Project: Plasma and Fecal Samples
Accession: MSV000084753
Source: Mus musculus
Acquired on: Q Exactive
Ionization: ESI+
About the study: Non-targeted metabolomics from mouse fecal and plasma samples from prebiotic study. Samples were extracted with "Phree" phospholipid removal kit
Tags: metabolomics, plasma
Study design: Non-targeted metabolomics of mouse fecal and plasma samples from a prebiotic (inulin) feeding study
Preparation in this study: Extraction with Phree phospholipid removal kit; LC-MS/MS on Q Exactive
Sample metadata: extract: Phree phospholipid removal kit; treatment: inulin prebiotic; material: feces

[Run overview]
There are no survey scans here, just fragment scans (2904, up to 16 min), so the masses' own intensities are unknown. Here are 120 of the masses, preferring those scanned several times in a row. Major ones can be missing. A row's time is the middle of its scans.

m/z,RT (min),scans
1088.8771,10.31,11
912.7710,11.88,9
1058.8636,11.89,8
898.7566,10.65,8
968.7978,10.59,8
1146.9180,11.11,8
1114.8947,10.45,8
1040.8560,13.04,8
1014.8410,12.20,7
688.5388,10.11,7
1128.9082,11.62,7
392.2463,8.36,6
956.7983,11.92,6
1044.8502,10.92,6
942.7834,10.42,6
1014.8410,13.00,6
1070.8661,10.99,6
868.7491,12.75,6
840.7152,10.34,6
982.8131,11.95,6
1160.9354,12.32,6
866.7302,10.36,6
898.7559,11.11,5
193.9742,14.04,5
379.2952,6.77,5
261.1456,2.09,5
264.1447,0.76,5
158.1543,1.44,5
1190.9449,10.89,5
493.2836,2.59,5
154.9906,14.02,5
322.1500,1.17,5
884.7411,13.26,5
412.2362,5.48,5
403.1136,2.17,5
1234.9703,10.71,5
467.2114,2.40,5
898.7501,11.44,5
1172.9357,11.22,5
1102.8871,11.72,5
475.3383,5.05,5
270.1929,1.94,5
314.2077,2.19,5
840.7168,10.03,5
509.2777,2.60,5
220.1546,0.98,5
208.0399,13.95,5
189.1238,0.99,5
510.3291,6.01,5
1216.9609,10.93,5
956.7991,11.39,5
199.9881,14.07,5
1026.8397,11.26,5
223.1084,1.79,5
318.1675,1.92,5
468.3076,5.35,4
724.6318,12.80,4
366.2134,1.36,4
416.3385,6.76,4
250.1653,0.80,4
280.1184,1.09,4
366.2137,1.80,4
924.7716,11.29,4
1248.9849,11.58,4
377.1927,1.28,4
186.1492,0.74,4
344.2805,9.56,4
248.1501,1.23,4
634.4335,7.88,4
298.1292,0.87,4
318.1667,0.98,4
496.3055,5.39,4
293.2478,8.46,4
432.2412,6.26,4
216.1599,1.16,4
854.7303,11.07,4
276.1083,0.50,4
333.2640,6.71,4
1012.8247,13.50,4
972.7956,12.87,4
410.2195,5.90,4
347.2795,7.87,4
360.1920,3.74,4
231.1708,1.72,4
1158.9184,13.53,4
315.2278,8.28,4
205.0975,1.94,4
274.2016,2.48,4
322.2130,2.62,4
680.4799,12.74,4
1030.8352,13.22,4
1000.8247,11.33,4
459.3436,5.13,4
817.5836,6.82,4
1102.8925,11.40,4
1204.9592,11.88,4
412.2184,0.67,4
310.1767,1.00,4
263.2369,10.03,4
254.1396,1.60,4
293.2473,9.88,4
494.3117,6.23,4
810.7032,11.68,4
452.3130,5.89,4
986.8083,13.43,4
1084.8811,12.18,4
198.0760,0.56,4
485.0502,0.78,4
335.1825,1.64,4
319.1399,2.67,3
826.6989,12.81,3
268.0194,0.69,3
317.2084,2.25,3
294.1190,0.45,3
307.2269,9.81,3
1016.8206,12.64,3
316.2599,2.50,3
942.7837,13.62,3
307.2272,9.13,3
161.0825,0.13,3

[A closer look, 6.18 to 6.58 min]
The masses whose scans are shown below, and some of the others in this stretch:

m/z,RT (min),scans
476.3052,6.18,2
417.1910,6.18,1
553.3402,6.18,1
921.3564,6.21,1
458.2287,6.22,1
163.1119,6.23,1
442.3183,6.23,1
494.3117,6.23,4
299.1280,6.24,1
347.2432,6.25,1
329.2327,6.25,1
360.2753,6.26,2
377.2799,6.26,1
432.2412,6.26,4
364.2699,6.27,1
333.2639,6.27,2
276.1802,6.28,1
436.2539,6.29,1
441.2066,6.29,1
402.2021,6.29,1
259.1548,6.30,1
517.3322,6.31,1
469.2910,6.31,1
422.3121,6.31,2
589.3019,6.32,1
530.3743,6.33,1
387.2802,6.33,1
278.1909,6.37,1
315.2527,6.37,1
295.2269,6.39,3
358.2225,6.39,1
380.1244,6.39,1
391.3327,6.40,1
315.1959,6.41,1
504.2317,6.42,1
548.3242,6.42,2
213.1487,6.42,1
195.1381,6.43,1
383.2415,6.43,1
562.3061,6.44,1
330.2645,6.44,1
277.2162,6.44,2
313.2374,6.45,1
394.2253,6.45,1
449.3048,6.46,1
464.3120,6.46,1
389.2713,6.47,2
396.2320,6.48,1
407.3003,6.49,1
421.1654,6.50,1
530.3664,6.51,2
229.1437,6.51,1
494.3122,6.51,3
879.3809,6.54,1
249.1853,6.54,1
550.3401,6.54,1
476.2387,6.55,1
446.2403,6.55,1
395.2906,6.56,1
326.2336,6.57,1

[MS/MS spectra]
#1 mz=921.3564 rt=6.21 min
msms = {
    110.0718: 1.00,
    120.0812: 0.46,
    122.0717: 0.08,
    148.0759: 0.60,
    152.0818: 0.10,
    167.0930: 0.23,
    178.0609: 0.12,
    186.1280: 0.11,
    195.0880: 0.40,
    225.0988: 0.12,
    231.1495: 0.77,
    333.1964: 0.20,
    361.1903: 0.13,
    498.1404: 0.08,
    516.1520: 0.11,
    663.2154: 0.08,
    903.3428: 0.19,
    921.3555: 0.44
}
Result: C42H53N10O12S+; most likely C42H52N10O12S as [M+H]+. No structure assigned. Likely class: Carboxylic acids and derivatives.

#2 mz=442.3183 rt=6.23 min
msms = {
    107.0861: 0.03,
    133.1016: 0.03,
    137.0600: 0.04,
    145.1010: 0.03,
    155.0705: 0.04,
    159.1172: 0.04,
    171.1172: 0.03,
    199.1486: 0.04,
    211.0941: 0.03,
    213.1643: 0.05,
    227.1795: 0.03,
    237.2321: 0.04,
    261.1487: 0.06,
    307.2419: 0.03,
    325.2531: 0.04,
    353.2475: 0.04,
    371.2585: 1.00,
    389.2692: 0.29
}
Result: [M+NH4]+ of C24H40O6; a weak lead is alpha-Phocaecholic acid, CC(CC(O)C(=O)O)C1CCC2C3C(O)CC4CC(O)CCC4(C)C3CC(O)C12C or something close to it. Likely class: Steroids and steroid derivatives.
Candidates for C24H40O6 [M+NH4]+, with the chance of each: 0.30 alpha-Phocaecholic acid, CC(CC(O)C(=O)O)C1CCC2C3C(O)CC4CC(O)CCC4(C)C3CC(O)C12C | 0.11 CC(CC(O)C(=O)O)C1CC(O)C2C3C(O)CC4CC(O)CCC4(C)C3CCC12C | 0.08 1b,3a,7b-Trihydroxy-5b-cholanoic acid, CC12CCC3C(C(O)CC4CC(O)CC(O)C43C)C1CCC2C(O)CCCC(=O)O | 0.04 CC(CCC(=O)O)C1CCC2C3C(O)CC4CC(O)CCC4(CO)C3CC(O)C12C | 0.03 CC(CCC(=O)O)C1(O)CCC2C3C(O)CC4CC(O)CCC4(C)C3CC(O)C21C | 0.44 none of these

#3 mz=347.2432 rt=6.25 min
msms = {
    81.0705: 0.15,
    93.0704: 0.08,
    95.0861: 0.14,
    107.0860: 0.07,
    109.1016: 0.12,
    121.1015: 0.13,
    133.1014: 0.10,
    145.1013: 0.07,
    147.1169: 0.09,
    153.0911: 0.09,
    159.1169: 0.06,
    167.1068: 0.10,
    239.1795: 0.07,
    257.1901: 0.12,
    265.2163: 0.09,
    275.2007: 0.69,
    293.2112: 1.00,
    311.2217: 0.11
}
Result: C18H35O6+; most likely C18H34O6 as [M+H]+. No structure assigned. Likely class: Fatty Acyls.

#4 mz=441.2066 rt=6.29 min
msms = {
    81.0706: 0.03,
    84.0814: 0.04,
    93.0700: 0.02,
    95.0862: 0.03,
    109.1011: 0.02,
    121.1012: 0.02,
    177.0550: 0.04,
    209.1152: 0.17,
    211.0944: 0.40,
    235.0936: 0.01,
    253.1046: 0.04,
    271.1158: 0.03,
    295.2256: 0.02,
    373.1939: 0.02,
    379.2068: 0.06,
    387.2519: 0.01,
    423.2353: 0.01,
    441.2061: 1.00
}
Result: By mass alone: 95.0862 C7H11+, 84.0814 C5H10N+, 81.0706 C6H9+.

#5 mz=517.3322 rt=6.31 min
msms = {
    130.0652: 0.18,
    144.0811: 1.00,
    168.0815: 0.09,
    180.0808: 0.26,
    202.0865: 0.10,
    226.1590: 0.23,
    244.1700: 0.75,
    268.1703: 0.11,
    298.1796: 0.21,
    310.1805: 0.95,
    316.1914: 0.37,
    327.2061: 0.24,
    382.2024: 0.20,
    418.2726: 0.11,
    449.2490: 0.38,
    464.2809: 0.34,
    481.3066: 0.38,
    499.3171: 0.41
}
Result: By mass alone: 144.0811 C10H10N+, 130.0652 C9H8N+. Possible markers: 130.0652 (indole methylene).

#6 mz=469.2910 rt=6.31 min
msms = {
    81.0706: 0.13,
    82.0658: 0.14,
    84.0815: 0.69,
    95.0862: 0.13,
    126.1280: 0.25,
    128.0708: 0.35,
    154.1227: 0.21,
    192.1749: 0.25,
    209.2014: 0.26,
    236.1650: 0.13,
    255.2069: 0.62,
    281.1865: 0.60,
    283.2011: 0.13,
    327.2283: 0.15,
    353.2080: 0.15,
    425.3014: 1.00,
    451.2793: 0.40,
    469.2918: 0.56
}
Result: Tentative formulas, best first: C24H41N2O7+ 0.82. If right, neutral C24H40N2O7, [M+H]+. Mass differences fit H2O to 451.2793, CO2 to 425.3014. By mass alone: 126.1280 C8H16N+, 95.0862 C7H11+, 84.0815 C5H10N+, 82.0658 C5H8N+, 81.0706 C6H9+. Possible markers: 84.0815 (lysine or pipecolate immonium).

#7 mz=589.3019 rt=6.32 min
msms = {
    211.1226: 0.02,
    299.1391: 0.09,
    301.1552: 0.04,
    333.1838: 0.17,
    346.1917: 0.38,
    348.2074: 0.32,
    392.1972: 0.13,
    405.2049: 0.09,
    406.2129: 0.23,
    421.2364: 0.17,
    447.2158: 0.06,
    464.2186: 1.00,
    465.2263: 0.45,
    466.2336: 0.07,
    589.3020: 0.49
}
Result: C33H41N4O6+; most likely C33H40N4O6 as [M+H]+. No structure assigned. Likely class: Tetrapyrroles and derivatives.
Candidates for C33H40N4O6 [M+H]+, with the chance of each: 0.10 CC=C1C(=CC2=NC(=Cc3[nH]c(CC4NC(=O)C(CC)=C4C)c(C)c3CCC(=O)O)C(CCC(=O)O)=C2C)NC(=O)C1C (in silico) | 0.90 none of these

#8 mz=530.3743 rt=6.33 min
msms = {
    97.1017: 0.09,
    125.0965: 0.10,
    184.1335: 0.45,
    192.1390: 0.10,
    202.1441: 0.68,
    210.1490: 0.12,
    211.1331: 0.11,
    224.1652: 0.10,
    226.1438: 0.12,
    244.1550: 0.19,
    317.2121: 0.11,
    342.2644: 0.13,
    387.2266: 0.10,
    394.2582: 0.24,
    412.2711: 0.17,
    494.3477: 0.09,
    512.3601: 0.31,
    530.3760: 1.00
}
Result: By mass alone: 125.0965 C8H13O+, 97.1017 C7H13+.

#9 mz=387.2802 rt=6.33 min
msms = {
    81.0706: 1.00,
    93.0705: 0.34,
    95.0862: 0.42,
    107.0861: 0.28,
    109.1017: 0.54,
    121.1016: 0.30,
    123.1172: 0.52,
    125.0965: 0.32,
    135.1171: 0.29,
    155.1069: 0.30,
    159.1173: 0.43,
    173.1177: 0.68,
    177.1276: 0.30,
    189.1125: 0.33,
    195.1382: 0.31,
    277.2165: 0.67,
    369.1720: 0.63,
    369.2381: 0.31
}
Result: By mass alone: 159.1173 C12H15+, 123.1172 C9H15+, 109.1017 C8H13+, 95.0862 C7H11+, 81.0706 C6H9+.

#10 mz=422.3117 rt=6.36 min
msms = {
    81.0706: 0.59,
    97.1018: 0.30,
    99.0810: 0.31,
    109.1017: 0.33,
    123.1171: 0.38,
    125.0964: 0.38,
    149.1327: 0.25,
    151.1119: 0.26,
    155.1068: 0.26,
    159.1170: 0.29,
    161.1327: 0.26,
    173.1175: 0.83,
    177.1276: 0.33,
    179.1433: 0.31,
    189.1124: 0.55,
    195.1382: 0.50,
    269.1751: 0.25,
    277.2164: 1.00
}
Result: Likely the lipid MG 18:1;O3 (C21H40O7, [M+NH4]+).

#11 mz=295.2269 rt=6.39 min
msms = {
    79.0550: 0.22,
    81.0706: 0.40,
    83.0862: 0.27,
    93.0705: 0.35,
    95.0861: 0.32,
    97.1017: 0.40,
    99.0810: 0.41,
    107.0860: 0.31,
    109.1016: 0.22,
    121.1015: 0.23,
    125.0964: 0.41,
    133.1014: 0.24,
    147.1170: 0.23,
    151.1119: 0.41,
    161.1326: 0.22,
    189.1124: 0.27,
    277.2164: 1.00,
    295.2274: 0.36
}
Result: Ion formula C18H31O3+; adduct and structure open.

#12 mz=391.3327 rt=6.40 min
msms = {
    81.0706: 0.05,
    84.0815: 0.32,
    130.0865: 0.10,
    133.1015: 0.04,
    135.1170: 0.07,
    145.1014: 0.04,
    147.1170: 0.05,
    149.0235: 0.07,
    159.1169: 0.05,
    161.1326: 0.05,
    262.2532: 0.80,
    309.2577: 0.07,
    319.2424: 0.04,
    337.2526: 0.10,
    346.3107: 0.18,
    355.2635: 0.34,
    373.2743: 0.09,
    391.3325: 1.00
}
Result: Mass differences fit CH3NO to 346.3107. By mass alone: 161.1326 C12H17+, 159.1169 C12H15+, 135.1170 C10H15+, 84.0815 C5H10N+, 81.0706 C6H9+. Possible markers: 84.0815 (lysine or pipecolate immonium).

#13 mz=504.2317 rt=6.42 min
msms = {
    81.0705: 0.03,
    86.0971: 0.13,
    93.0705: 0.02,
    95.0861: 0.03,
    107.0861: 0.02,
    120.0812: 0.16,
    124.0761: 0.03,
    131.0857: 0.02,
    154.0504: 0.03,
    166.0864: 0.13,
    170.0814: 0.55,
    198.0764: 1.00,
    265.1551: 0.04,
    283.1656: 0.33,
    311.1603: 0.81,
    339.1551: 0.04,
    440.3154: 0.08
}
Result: By mass alone: 120.0812 C8H10N+, 86.0971 C5H12N+. Possible markers: 120.0812 (phenylalanine immonium).

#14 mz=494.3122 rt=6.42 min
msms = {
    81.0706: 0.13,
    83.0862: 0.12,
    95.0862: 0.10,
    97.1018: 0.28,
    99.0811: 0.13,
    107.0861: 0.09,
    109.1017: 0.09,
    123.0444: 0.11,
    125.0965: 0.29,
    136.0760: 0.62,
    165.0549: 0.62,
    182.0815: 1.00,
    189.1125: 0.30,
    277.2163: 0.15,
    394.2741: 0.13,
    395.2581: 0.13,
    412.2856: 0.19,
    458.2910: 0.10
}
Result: C27H44NO7+; most likely C27H43NO7 as [M+H]+. No structure assigned. Likely class: Carboxylic acids and derivatives.

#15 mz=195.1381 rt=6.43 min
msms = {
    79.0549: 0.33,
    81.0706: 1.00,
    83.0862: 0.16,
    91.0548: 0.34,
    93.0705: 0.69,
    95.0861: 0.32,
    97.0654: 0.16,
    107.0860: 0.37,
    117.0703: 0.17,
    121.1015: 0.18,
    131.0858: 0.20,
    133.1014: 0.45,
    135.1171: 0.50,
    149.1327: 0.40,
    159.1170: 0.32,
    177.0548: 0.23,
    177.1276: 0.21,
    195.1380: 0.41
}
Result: Ion formula C12H19O2+; adduct and structure open.

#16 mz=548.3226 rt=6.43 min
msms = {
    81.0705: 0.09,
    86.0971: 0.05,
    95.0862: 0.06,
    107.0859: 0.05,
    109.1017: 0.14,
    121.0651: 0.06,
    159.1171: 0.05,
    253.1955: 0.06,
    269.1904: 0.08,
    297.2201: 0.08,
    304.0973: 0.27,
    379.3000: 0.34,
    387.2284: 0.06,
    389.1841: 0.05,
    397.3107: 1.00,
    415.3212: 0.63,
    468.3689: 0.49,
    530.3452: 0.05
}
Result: Ion formula C27H50NO8S+; adduct and structure open.

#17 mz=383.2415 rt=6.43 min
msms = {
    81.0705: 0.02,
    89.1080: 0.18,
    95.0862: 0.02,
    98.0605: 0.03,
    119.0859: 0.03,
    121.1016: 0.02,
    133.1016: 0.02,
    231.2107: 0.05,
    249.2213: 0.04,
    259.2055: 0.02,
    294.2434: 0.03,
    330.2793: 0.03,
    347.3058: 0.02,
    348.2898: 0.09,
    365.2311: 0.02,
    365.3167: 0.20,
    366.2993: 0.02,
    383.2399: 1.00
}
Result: Best ion formula, uncertain: C19H36NaO6+. This ion alone may not settle the call.

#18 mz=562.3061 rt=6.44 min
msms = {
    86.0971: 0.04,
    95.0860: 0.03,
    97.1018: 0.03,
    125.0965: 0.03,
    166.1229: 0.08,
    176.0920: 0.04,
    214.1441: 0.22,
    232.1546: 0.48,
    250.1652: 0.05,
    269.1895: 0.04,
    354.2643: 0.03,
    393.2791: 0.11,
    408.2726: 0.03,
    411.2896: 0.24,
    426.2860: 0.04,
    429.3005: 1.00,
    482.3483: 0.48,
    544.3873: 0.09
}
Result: Best ion formula, uncertain: C27H48NO9S+.

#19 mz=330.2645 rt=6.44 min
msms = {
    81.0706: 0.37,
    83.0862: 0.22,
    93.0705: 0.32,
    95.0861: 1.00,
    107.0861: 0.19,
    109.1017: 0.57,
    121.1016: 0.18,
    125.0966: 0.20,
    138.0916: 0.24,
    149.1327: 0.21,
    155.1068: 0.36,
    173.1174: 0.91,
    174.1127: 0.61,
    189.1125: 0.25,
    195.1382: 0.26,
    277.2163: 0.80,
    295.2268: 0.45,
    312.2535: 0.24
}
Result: Ion formula C18H36NO4+; adduct and structure open.

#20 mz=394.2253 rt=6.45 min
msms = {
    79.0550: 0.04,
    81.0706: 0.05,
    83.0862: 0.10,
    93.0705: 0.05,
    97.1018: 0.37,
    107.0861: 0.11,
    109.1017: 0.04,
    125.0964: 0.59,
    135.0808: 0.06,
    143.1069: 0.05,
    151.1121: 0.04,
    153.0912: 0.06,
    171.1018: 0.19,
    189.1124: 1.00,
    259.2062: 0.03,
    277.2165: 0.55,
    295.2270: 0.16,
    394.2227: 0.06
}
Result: By mass alone: 135.0808 C9H11O+, 125.0964 C8H13O+, 107.0861 C8H11+, 97.1018 C7H13+, 83.0862 C6H11+.

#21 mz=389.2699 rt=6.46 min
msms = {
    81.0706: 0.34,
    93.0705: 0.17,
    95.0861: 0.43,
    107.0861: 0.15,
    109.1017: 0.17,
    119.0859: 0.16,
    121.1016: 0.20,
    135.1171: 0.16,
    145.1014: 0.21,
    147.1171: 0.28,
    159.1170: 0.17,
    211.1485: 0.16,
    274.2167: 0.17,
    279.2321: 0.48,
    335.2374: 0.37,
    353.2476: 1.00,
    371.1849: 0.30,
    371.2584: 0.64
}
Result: Level 3: C24H36O4 | [M+H]+ | CC(CCC(=O)O)C1CCC2C3C(=O)CC4CC(=O)CCC4(C)C3CCC12C or isomer

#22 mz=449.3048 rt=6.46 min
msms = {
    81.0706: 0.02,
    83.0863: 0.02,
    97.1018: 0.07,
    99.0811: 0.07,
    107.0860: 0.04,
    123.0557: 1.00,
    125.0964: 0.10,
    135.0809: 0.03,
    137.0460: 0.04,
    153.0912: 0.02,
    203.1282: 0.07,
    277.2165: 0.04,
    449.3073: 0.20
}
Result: By mass alone: 125.0964 C8H13O+, 123.0557 C6H7N2O+, 99.0811 C6H11O+, 97.1018 C7H13+.

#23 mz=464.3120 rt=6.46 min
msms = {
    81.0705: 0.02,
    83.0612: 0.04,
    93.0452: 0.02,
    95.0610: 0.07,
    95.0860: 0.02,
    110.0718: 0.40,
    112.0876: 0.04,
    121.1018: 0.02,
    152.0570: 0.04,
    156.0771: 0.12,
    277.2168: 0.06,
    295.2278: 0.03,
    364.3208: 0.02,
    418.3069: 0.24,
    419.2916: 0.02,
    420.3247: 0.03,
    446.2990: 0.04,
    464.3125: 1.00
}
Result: Ion formula C25H42N3O5+; adduct and structure open. Likely class: Carboxylic acids and derivatives. A better scan would help confirm this.

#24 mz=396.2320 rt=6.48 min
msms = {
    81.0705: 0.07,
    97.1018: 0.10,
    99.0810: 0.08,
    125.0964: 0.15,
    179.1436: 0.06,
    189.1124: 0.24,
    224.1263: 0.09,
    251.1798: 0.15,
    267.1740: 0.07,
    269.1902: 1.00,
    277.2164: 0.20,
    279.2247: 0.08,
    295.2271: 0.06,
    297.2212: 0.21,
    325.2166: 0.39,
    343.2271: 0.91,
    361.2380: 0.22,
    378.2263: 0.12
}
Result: Tentative formulas, best first: C21H35NO4P+ 0.08. By mass alone: 125.0964 C8H13O+, 99.0810 C6H11O+, 97.1018 C7H13+, 81.0705 C6H9+.

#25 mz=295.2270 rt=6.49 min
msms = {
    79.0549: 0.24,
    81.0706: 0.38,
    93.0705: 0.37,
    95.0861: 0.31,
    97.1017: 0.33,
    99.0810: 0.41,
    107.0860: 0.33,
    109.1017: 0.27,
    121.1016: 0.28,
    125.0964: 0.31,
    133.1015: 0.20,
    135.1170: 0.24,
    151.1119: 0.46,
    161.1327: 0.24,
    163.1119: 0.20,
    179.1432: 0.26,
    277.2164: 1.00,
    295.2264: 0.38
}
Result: Ion formula C18H31O3+; adduct and structure open.

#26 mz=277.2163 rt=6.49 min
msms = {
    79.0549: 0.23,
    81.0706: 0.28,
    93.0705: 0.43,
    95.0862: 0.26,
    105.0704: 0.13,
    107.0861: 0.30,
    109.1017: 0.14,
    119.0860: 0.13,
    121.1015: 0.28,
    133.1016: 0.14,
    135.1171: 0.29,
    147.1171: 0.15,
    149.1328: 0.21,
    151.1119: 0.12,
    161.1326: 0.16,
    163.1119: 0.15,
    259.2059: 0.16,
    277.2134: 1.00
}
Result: FA 18:4, C18H28O2, [M+H]+ (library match). Compound class: fatty acid.

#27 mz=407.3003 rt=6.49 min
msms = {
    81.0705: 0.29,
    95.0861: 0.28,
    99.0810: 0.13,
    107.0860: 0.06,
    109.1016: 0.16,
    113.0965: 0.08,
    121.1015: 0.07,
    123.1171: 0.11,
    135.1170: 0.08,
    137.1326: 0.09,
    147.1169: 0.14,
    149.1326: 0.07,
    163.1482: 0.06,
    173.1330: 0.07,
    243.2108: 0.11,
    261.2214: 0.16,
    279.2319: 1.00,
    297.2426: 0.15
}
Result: C21H43O7+; most likely C21H42O7 as [M+H]+. No structure assigned.

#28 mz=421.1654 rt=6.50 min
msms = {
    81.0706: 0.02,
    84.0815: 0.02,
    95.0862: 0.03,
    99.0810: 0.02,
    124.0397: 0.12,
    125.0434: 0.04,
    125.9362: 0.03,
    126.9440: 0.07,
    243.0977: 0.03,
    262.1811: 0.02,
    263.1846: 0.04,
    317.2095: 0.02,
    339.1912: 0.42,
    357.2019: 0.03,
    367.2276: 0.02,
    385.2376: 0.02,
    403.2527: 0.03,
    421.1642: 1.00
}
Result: Best ion formula, uncertain: C20H30NaO6S+.

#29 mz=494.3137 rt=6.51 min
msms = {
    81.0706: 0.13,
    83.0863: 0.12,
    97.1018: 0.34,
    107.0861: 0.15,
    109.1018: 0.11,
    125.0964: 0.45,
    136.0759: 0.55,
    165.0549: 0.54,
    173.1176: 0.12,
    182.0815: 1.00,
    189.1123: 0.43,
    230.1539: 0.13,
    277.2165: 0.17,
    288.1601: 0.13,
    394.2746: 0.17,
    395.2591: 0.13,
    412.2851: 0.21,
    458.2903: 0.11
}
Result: C27H44NO7+; most likely C27H43NO7 as [M+H]+. No structure assigned. Likely class: Carboxylic acids and derivatives.

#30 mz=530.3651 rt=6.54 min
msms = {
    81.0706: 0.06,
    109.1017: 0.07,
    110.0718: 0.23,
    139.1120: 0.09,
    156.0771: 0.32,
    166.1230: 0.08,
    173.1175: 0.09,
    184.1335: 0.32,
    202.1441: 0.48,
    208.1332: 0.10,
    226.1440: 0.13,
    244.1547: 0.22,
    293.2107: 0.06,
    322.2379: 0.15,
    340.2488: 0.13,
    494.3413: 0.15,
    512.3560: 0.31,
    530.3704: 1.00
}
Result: Mass differences fit H2O to 512.3560. By mass alone: 156.0771 C6H10N3O2+, 109.1017 C8H13+, 81.0706 C6H9+.

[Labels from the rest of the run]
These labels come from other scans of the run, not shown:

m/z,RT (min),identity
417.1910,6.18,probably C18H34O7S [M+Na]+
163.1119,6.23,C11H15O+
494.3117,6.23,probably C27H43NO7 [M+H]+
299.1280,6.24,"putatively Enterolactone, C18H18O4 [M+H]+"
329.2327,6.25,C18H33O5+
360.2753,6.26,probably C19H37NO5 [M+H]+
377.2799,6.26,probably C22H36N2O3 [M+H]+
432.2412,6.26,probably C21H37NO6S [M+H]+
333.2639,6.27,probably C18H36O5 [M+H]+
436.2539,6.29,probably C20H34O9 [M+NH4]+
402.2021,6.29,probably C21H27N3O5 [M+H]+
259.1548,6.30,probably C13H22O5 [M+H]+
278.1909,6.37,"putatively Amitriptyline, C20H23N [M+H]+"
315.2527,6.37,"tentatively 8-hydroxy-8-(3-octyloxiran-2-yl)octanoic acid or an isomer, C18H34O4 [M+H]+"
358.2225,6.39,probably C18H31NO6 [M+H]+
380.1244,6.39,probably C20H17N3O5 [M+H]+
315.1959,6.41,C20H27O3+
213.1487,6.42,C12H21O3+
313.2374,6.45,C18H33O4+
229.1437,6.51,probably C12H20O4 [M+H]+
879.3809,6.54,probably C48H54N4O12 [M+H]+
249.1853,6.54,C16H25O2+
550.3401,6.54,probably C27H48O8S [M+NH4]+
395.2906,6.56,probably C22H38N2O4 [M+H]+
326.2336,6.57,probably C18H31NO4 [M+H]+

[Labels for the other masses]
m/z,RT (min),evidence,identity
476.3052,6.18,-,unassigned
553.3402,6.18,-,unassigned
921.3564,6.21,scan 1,probably C42H52N10O12S [M+H]+
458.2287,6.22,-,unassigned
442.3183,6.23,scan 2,"tentatively alpha-Phocaecholic acid or an isomer, C24H40O6 [M+NH4]+"
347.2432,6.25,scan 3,probably C18H34O6 [M+H]+
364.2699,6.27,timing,probably [M+NH4]+ of the molecule that gives 347.2432 (C18H34O6)
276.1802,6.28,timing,probably [M+NH4]+ of the molecule that gives 259.1548 (C13H22O5)
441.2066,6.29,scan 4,unassigned
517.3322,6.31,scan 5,unassigned
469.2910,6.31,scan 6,unassigned
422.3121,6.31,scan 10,"likely MG 18:1;O3, C21H40O7 [M+NH4]+"
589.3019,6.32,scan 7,probably C33H40N4O6 [M+H]+
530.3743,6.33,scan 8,unassigned
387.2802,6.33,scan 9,unassigned
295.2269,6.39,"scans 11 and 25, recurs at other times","C18H31O3+ (perhaps background, or a peak's tail)"
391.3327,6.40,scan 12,unassigned
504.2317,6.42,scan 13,unassigned
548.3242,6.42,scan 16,probably C27H50NO8S+
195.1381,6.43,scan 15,C12H19O2+
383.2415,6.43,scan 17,tentatively C19H36NaO6+
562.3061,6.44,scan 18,tentatively C27H48NO9S+
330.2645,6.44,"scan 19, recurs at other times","C18H36NO4+ (perhaps background, or a peak's tail)"
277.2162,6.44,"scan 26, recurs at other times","putatively FA 18:4, C18H28O2 [M+H]+ (perhaps background, or a peak's tail)"
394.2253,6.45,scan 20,unassigned
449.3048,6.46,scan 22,unassigned
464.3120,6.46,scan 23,probably C25H42N3O5+
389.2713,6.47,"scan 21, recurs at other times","tentatively CC(CCC(=O)O)C1CCC2C3C(=O)CC4CC(=O)CCC4(C)C3CCC12C or an isomer, C24H36O4 [M+H]+ (perhaps background, or a peak's tail)"
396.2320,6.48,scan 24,unassigned
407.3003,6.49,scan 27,probably C21H42O7 [M+H]+
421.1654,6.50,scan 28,tentatively C20H30NaO6S+
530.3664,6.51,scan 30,unassigned
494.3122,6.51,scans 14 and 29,probably C27H43NO7 [M+H]+
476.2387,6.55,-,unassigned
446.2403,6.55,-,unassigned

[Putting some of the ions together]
- At 6.25 min, 2 masses probably come from one molecule, C18H34O6: 347.2432 [M+H]+ and 364.2699 [M+NH4]+.
- At 6.30 min, 2 masses probably come from one molecule, C13H22O5: 259.1548 [M+H]+ and 276.1802 [M+NH4]+.